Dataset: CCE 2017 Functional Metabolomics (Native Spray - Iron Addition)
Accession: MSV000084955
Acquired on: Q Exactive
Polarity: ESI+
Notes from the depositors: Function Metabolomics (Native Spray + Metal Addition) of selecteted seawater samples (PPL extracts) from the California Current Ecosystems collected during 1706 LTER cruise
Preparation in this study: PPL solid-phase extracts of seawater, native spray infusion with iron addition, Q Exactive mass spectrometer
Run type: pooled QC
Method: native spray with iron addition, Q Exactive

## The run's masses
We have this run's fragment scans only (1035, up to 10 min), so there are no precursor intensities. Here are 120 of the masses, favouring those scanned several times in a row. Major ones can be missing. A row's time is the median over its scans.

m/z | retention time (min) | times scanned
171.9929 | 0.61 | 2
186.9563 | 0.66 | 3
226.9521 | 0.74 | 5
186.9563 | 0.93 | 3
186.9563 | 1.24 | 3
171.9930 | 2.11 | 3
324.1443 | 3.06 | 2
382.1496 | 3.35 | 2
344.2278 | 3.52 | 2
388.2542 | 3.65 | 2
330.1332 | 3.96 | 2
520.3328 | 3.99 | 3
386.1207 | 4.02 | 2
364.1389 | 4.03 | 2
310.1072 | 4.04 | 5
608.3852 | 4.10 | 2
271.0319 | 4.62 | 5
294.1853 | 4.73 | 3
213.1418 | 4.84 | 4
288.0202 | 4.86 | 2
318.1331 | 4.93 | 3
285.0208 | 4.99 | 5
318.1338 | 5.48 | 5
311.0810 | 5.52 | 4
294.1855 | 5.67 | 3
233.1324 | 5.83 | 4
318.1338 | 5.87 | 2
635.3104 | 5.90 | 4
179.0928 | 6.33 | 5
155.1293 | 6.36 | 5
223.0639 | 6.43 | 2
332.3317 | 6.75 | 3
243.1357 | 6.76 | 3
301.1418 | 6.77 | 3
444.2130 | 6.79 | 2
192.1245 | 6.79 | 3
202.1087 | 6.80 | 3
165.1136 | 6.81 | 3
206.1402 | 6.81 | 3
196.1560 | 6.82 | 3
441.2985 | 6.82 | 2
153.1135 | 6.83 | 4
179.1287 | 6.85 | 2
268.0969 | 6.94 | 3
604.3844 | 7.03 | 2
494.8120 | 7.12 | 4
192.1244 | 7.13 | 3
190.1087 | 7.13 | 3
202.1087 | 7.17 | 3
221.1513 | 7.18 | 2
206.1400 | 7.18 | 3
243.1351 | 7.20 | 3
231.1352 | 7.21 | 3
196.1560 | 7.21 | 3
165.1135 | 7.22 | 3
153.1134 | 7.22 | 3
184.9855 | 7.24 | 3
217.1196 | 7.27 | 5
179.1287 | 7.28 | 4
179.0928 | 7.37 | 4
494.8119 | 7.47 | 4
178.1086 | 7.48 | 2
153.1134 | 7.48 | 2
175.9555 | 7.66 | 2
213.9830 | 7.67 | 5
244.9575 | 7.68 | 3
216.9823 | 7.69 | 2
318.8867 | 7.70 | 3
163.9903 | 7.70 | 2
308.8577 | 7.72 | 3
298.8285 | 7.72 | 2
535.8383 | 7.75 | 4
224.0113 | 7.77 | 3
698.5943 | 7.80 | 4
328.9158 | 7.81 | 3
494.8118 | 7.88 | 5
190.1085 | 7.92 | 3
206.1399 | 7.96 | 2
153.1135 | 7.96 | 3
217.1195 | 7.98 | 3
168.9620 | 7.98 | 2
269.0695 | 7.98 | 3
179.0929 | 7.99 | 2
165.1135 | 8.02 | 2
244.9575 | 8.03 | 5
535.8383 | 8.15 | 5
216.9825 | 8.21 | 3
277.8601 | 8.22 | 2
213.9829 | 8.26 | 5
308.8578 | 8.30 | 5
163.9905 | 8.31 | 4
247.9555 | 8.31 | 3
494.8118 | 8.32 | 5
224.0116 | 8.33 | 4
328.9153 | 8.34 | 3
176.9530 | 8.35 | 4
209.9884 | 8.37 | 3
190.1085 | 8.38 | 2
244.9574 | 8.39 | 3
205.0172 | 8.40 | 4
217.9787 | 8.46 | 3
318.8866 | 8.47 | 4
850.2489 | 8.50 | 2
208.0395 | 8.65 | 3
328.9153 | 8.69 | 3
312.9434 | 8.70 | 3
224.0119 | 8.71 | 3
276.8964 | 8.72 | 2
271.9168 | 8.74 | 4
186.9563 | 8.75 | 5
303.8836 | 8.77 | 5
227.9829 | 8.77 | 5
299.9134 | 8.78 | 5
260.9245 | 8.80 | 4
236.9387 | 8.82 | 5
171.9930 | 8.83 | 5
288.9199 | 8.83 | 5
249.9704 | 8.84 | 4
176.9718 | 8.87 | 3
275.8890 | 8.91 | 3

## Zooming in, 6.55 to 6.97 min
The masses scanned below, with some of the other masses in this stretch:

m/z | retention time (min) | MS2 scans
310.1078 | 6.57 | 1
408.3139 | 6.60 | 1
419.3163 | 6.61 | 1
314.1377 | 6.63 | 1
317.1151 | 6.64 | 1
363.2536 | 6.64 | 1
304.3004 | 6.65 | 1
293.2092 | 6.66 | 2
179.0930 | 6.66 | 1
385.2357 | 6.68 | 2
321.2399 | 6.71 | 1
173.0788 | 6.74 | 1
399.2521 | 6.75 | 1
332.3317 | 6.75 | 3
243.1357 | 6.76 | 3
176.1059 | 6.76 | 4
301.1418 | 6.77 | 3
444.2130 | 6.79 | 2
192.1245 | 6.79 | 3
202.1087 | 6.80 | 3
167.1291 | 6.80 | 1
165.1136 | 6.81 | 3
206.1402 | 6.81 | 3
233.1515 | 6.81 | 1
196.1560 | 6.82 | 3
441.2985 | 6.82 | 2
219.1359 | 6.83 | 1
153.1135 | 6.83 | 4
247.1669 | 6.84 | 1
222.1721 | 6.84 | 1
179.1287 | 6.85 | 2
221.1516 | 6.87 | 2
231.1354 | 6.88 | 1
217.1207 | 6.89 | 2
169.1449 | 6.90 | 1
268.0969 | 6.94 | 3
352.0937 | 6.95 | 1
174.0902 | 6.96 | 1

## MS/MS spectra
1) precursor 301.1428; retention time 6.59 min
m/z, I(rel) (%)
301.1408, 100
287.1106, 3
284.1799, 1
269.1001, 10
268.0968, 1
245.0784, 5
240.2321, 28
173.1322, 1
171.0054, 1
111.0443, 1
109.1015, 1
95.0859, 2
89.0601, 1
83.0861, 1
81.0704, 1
Tentative composition C16H22NaO4+.

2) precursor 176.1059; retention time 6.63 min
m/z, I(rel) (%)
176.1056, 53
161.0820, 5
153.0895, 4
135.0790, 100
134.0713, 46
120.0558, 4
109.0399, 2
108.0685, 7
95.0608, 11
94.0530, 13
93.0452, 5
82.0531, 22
Low-mass fragments fit 161.0820 C8H9N4+, 134.0713 C7H8N3+. No confident formula. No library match.

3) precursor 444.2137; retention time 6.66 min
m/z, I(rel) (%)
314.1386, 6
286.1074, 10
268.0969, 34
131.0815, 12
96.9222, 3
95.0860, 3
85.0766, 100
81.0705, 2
Low-mass fragments fit 131.0815 C5H11N2O2+, 85.0766 C4H9N2+. Tentative formulas, best first: C23H30N3O6+ 0.19. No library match.

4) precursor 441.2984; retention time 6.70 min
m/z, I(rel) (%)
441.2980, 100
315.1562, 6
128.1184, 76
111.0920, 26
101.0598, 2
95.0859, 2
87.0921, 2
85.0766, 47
Low-mass fragments fit 128.1184 C6H14N3+, 111.0920 C6H11N2+, 85.0766 C4H9N2+. No confident formula. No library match.

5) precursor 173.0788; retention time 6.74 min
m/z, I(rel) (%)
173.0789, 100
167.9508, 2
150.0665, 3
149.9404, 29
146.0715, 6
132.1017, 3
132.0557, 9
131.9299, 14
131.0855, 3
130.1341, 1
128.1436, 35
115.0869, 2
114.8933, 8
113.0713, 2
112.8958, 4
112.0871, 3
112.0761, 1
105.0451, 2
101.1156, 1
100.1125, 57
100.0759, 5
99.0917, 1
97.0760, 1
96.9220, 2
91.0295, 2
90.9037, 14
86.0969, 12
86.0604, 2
Low-mass fragments fit 100.0759 C5H10NO+. No confident formula. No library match.

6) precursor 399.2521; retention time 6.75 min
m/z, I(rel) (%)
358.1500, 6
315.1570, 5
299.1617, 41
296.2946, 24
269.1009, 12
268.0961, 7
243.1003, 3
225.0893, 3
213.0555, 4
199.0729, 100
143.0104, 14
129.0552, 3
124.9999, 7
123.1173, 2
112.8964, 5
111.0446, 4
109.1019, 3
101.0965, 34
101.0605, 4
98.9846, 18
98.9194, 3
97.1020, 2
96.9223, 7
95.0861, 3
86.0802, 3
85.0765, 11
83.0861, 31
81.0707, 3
C18H39O7P, [M+H]+: Tri(butoxyethyl)phosphate or an isomer (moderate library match). CCCCOCCOP(=O)(OCCOCCCC)OCCOCCCC.
Peak formulas, by exact mass: 299.1617 = C12H28O6P+; 243.1003 = C8H20O6P+; 225.0893 = C8H18O5P+; 199.0729 = C6H16O5P+; 143.0104 = C2H8O5P+; 124.9999 = C2H6O4P+; 101.0965 = C6H13O+; 98.9846 = H4O4P+; 83.0861 = C6H11+

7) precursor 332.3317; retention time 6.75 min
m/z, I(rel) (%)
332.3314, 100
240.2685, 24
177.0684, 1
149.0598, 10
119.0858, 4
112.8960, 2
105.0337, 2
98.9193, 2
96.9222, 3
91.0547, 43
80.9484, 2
Ion formula C23H42N+; adduct and structure open. Likely class: Benzene and substituted derivatives.
Peak formulas, by exact mass: 332.3314 = C23H42N+ precursor; 240.2685 = C16H34N+ (C7H8 lost); 119.0858 = C9H11+; 91.0547 = C7H7+

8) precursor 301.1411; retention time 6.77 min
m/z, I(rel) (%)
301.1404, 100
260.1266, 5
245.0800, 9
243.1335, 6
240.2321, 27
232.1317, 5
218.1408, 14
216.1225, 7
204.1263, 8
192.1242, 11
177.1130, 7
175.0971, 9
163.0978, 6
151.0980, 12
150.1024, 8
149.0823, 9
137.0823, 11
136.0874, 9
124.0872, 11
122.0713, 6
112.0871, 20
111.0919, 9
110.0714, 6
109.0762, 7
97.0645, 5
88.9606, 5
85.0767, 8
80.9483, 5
Neutral losses: C4H8 to 245.0800. Low-mass fragments fit 163.0978 C8H11N4+, 151.0980 C7H11N4+, 150.1024 C8H12N3+, 149.0823 C7H9N4+, 137.0823 C6H9N4+, 136.0874 C7H10N3+, 124.0872 C6H10N3+, 122.0713 C6H8N3+, 112.0871 C5H10N3+, 111.0919 C6H11N2+, 110.0714 C5H8N3+, 109.0762 C6H9N2+, 97.0645 C6H9O+. Often a marker: 110.0714 (histidine immonium); isomers are possible. No confident formula. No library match.

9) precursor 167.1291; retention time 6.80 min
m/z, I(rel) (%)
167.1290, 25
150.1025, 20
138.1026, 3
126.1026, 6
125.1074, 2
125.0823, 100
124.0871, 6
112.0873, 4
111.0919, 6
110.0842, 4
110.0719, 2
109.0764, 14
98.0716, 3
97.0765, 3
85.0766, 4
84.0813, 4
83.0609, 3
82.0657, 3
C8H15N4+; most likely C8H14N4 as [M+H]+. No structure assigned.
Peak formulas, by exact mass: 167.1290 = C8H15N4+ precursor; 150.1025 = C8H12N3+ (NH3 lost); 126.1026 = C6H12N3+ (C2H3N lost); 125.0823 = C5H9N4+ (C3H6 lost); 124.0871 = C6H10N3+ (C2H5N lost); 111.0919 = C6H11N2+ (C2H4N2 lost); 109.0764 = C6H9N2+ (C2H6N2 lost)

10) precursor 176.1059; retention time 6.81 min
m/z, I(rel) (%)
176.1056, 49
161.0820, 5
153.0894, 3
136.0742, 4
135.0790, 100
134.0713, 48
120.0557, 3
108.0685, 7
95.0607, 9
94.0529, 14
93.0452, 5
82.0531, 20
Low-mass fragments fit 134.0713 C7H8N3+. No confident formula. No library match.

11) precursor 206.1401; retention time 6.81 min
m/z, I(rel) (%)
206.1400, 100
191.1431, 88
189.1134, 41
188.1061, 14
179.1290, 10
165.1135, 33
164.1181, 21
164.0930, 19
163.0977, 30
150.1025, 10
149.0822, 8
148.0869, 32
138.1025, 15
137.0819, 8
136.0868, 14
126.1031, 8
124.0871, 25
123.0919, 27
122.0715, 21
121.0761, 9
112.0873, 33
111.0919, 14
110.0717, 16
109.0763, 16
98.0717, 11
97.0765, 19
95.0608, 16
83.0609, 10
Tentative composition C10H16N5+.
Peak formulas, by exact mass: 206.1400 = C10H16N5+ precursor; 189.1134 = C10H13N4+ (NH3 lost); 188.1061 = C10H12N4+•; 179.1290 = C9H15N4+ (HCN lost); 165.1135 = C8H13N4+ (C2H3N lost); 164.1181 = C9H14N3+ (CH2N2 lost); 164.0930 = C7H10N5+ (C3H6 lost); 163.0977 = C8H11N4+ (C2H5N lost); 150.1025 = C8H12N3+ (C2H4N2 lost); 149.0822 = C7H9N4+ (C3H7N lost); 148.0869 = C8H10N3+ (C2H6N2 lost); 138.1025 = C7H12N3+ (C3H4N2 lost); 137.0819 = C6H9N4+ (C4H7N lost); 136.0868 = C7H10N3+ (C3H6N2 lost); 126.1031 = C6H12N3+ (C4H4N2 lost); 124.0871 = C6H10N3+ (C4H6N2 lost); 123.0919 = C7H11N2+ (C3H5N3 lost); 122.0715 = C6H8N3+ (C4H8N2 lost); 121.0761 = C7H9N2+ (C3H7N3 lost); 112.0873 = C5H10N3+ (C5H6N2 lost); 111.0919 = C6H11N2+ (C4H5N3 lost); 110.0717 = C5H8N3+ (C5H8N2 lost); 109.0763 = C6H9N2+ (C4H7N3 lost); 98.0717 = C4H8N3+; 97.0765 = C5H9N2+; 95.0608 = C5H7N2+; 83.0609 = C4H7N2+

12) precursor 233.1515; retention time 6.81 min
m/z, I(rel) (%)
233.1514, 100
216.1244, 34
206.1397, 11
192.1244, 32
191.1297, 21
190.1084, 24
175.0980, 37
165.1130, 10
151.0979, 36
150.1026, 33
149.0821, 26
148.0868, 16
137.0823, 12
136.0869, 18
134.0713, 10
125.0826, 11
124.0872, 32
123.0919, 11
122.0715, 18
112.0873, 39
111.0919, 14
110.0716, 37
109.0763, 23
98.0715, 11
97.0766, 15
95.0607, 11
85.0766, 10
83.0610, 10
Ion formula C11H17N6+; adduct and structure open. Another ion of the same compound would help confirm this.
Peak formulas, by exact mass: 233.1514 = C11H17N6+ precursor; 216.1244 = C11H14N5+ (NH3 lost); 206.1397 = C10H16N5+ (HCN lost); 192.1244 = C9H14N5+ (C2H3N lost); 191.1297 = C10H15N4+ (CH2N2 lost); 190.1084 = C9H12N5+ (C2H5N lost); 175.0980 = C9H11N4+ (C2H6N2 lost); 165.1130 = C8H13N4+ (C3H4N2 lost); 151.0979 = C7H11N4+ (C4H6N2 lost); 150.1026 = C8H12N3+ (C3H5N3 lost); 149.0821 = C7H9N4+ (C4H8N2 lost); 148.0868 = C8H10N3+ (C3H7N3 lost); 137.0823 = C6H9N4+ (C5H8N2 lost); 136.0869 = C7H10N3+ (C4H7N3 lost); 134.0713 = C7H8N3+ (C4H9N3 lost); 125.0826 = C5H9N4+; 124.0872 = C6H10N3+; 123.0919 = C7H11N2+; 122.0715 = C6H8N3+; 112.0873 = C5H10N3+; 111.0919 = C6H11N2+; 110.0716 = C5H8N3+; 109.0763 = C6H9N2+; 98.0715 = C4H8N3+; 97.0766 = C5H9N2+; 95.0607 = C5H7N2+; 85.0766 = C4H9N2+; 83.0610 = C4H7N2+

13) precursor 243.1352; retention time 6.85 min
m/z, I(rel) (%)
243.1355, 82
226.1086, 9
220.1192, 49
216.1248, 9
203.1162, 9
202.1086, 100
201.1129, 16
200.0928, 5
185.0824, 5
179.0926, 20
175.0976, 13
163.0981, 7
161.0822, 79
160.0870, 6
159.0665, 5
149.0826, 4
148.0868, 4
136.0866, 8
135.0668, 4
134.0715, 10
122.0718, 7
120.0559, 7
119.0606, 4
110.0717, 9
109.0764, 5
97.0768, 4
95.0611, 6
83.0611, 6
Ion formula C12H15N6+; adduct and structure open. Another ion of the same compound would help confirm this.
Peak formulas, by exact mass: 243.1355 = C12H15N6+ precursor; 226.1086 = C12H12N5+ (NH3 lost); 216.1248 = C11H14N5+ (HCN lost); 202.1086 = C10H12N5+ (C2H3N lost); 201.1129 = C11H13N4+ (CH2N2 lost); 200.0928 = C10H10N5+ (C2H5N lost); 185.0824 = C10H9N4+ (C2H6N2 lost); 175.0976 = C9H11N4+ (C3H4N2 lost); 163.0981 = C8H11N4+ (C4H4N2 lost); 161.0822 = C8H9N4+ (C4H6N2 lost); 160.0870 = C9H10N3+ (C3H5N3 lost); 159.0665 = C8H7N4+ (C4H8N2 lost); 149.0826 = C7H9N4+ (C5H6N2 lost); 148.0868 = C8H10N3+ (C4H5N3 lost); 136.0866 = C7H10N3+; 135.0668 = C6H7N4+; 134.0715 = C7H8N3+; 122.0718 = C6H8N3+; 120.0559 = C6H6N3+; 119.0606 = C7H7N2+; 110.0717 = C5H8N3+; 109.0764 = C6H9N2+; 97.0768 = C5H9N2+; 95.0611 = C5H7N2+; 83.0611 = C4H7N2+

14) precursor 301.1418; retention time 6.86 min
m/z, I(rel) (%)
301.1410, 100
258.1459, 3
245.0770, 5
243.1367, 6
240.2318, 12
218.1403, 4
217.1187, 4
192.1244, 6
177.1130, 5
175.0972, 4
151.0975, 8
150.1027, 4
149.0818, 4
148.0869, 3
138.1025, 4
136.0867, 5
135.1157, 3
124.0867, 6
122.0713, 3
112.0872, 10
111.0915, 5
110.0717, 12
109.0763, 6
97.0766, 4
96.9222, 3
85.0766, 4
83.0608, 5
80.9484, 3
Low-mass fragments fit 150.1027 C8H12N3+, 148.0869 C8H10N3+, 138.1025 C7H12N3+, 136.0867 C7H10N3+, 124.0867 C6H10N3+, 122.0713 C6H8N3+, 112.0872 C5H10N3+, 111.0915 C6H11N2+, 110.0717 C5H8N3+, 109.0763 C6H9N2+, 97.0766 C5H9N2+, 85.0766 C4H9N2+, 83.0608 C4H7N2+. Often a marker: 110.0717 (histidine immonium); isomers are possible. No confident formula. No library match.

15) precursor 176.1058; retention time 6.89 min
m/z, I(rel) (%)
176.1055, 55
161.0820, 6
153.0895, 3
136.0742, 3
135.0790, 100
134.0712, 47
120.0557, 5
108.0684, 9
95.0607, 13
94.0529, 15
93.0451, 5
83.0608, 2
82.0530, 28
Low-mass fragments fit 134.0712 C7H8N3+. No confident formula. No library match.

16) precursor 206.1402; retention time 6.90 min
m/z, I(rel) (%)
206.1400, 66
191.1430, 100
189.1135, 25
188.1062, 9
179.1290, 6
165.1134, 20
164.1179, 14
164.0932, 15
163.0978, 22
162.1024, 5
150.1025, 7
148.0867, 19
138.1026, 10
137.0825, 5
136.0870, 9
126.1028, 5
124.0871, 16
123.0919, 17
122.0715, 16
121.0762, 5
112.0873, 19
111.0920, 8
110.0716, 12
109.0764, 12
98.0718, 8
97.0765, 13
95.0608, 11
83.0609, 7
C10H16N5+; most likely C10H15N5 as [M+H]+. No structure assigned.
Peak formulas, by exact mass: 206.1400 = C10H16N5+ precursor; 189.1135 = C10H13N4+ (NH3 lost); 179.1290 = C9H15N4+ (HCN lost); 165.1134 = C8H13N4+ (C2H3N lost); 164.1179 = C9H14N3+ (CH2N2 lost); 164.0932 = C7H10N5+ (C3H6 lost); 163.0978 = C8H11N4+ (C2H5N lost); 162.1024 = C9H12N3+ (CH4N2 lost); 150.1025 = C8H12N3+ (C2H4N2 lost); 148.0867 = C8H10N3+ (C2H6N2 lost); 138.1026 = C7H12N3+ (C3H4N2 lost); 137.0825 = C6H9N4+ (C4H7N lost); 136.0870 = C7H10N3+ (C3H6N2 lost); 126.1028 = C6H12N3+ (C4H4N2 lost); 124.0871 = C6H10N3+ (C4H6N2 lost); 123.0919 = C7H11N2+ (C3H5N3 lost); 122.0715 = C6H8N3+ (C4H8N2 lost); 121.0762 = C7H9N2+ (C3H7N3 lost); 112.0873 = C5H10N3+ (C5H6N2 lost); 111.0920 = C6H11N2+ (C4H5N3 lost); 110.0716 = C5H8N3+ (C5H8N2 lost); 109.0764 = C6H9N2+ (C4H7N3 lost); 98.0718 = C4H8N3+; 97.0765 = C5H9N2+; 95.0608 = C5H7N2+; 83.0609 = C4H7N2+

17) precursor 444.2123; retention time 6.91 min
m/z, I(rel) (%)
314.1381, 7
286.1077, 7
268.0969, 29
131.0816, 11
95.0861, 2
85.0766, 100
Low-mass fragments fit 131.0816 C5H11N2O2+, 85.0766 C4H9N2+. No confident formula. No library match.

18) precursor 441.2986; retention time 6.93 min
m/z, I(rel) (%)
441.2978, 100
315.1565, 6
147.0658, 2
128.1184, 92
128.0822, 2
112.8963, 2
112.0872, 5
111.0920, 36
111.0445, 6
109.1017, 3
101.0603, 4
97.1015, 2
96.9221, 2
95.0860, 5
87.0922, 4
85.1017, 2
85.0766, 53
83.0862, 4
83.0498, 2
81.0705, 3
Tentative composition C26H42NaO4+. Another ion of the same compound would help confirm this.

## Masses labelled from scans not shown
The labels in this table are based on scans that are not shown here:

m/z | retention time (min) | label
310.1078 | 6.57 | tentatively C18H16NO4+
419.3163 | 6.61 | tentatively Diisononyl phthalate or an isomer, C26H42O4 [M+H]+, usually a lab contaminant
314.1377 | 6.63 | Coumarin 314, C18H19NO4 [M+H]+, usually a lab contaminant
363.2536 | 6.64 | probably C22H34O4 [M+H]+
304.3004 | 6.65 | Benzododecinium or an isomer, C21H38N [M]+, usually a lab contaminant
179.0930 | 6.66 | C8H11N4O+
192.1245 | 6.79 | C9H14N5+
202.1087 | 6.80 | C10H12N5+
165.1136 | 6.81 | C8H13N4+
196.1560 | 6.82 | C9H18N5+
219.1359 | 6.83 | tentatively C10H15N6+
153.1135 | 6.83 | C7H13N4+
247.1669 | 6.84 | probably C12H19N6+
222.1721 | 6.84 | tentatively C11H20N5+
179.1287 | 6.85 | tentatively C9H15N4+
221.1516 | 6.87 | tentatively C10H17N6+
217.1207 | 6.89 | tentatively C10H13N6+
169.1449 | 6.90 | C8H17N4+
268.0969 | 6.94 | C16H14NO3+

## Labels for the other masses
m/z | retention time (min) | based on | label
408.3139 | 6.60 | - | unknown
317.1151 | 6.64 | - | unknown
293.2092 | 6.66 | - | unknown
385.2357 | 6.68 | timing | probably [M+Na]+ of the molecule that gives 363.2536 (C22H34O4)
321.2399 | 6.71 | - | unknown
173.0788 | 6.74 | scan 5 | unknown
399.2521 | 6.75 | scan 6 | tentatively Tri(butoxyethyl)phosphate or an isomer, C18H39O7P [M+H]+, usually a lab contaminant
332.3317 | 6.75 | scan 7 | C23H42N+
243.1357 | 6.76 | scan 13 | probably C12H15N6+
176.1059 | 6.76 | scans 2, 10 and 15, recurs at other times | unknown (perhaps background, or a peak's tail)
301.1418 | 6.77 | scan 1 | tentatively C16H22NaO4+
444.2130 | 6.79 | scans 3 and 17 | unknown
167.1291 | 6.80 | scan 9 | probably C8H14N4 [M+H]+
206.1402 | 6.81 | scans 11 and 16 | probably C10H15N5 [M+H]+
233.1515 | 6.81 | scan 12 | probably C11H17N6+
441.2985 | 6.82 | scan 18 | tentatively C26H42NaO4+
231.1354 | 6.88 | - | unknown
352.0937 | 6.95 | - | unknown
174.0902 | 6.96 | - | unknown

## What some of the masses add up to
- At 6.64 min, 2 masses probably come from one molecule, C22H34O4: 363.2536 [M+H]+ and 385.2357 [M+Na]+.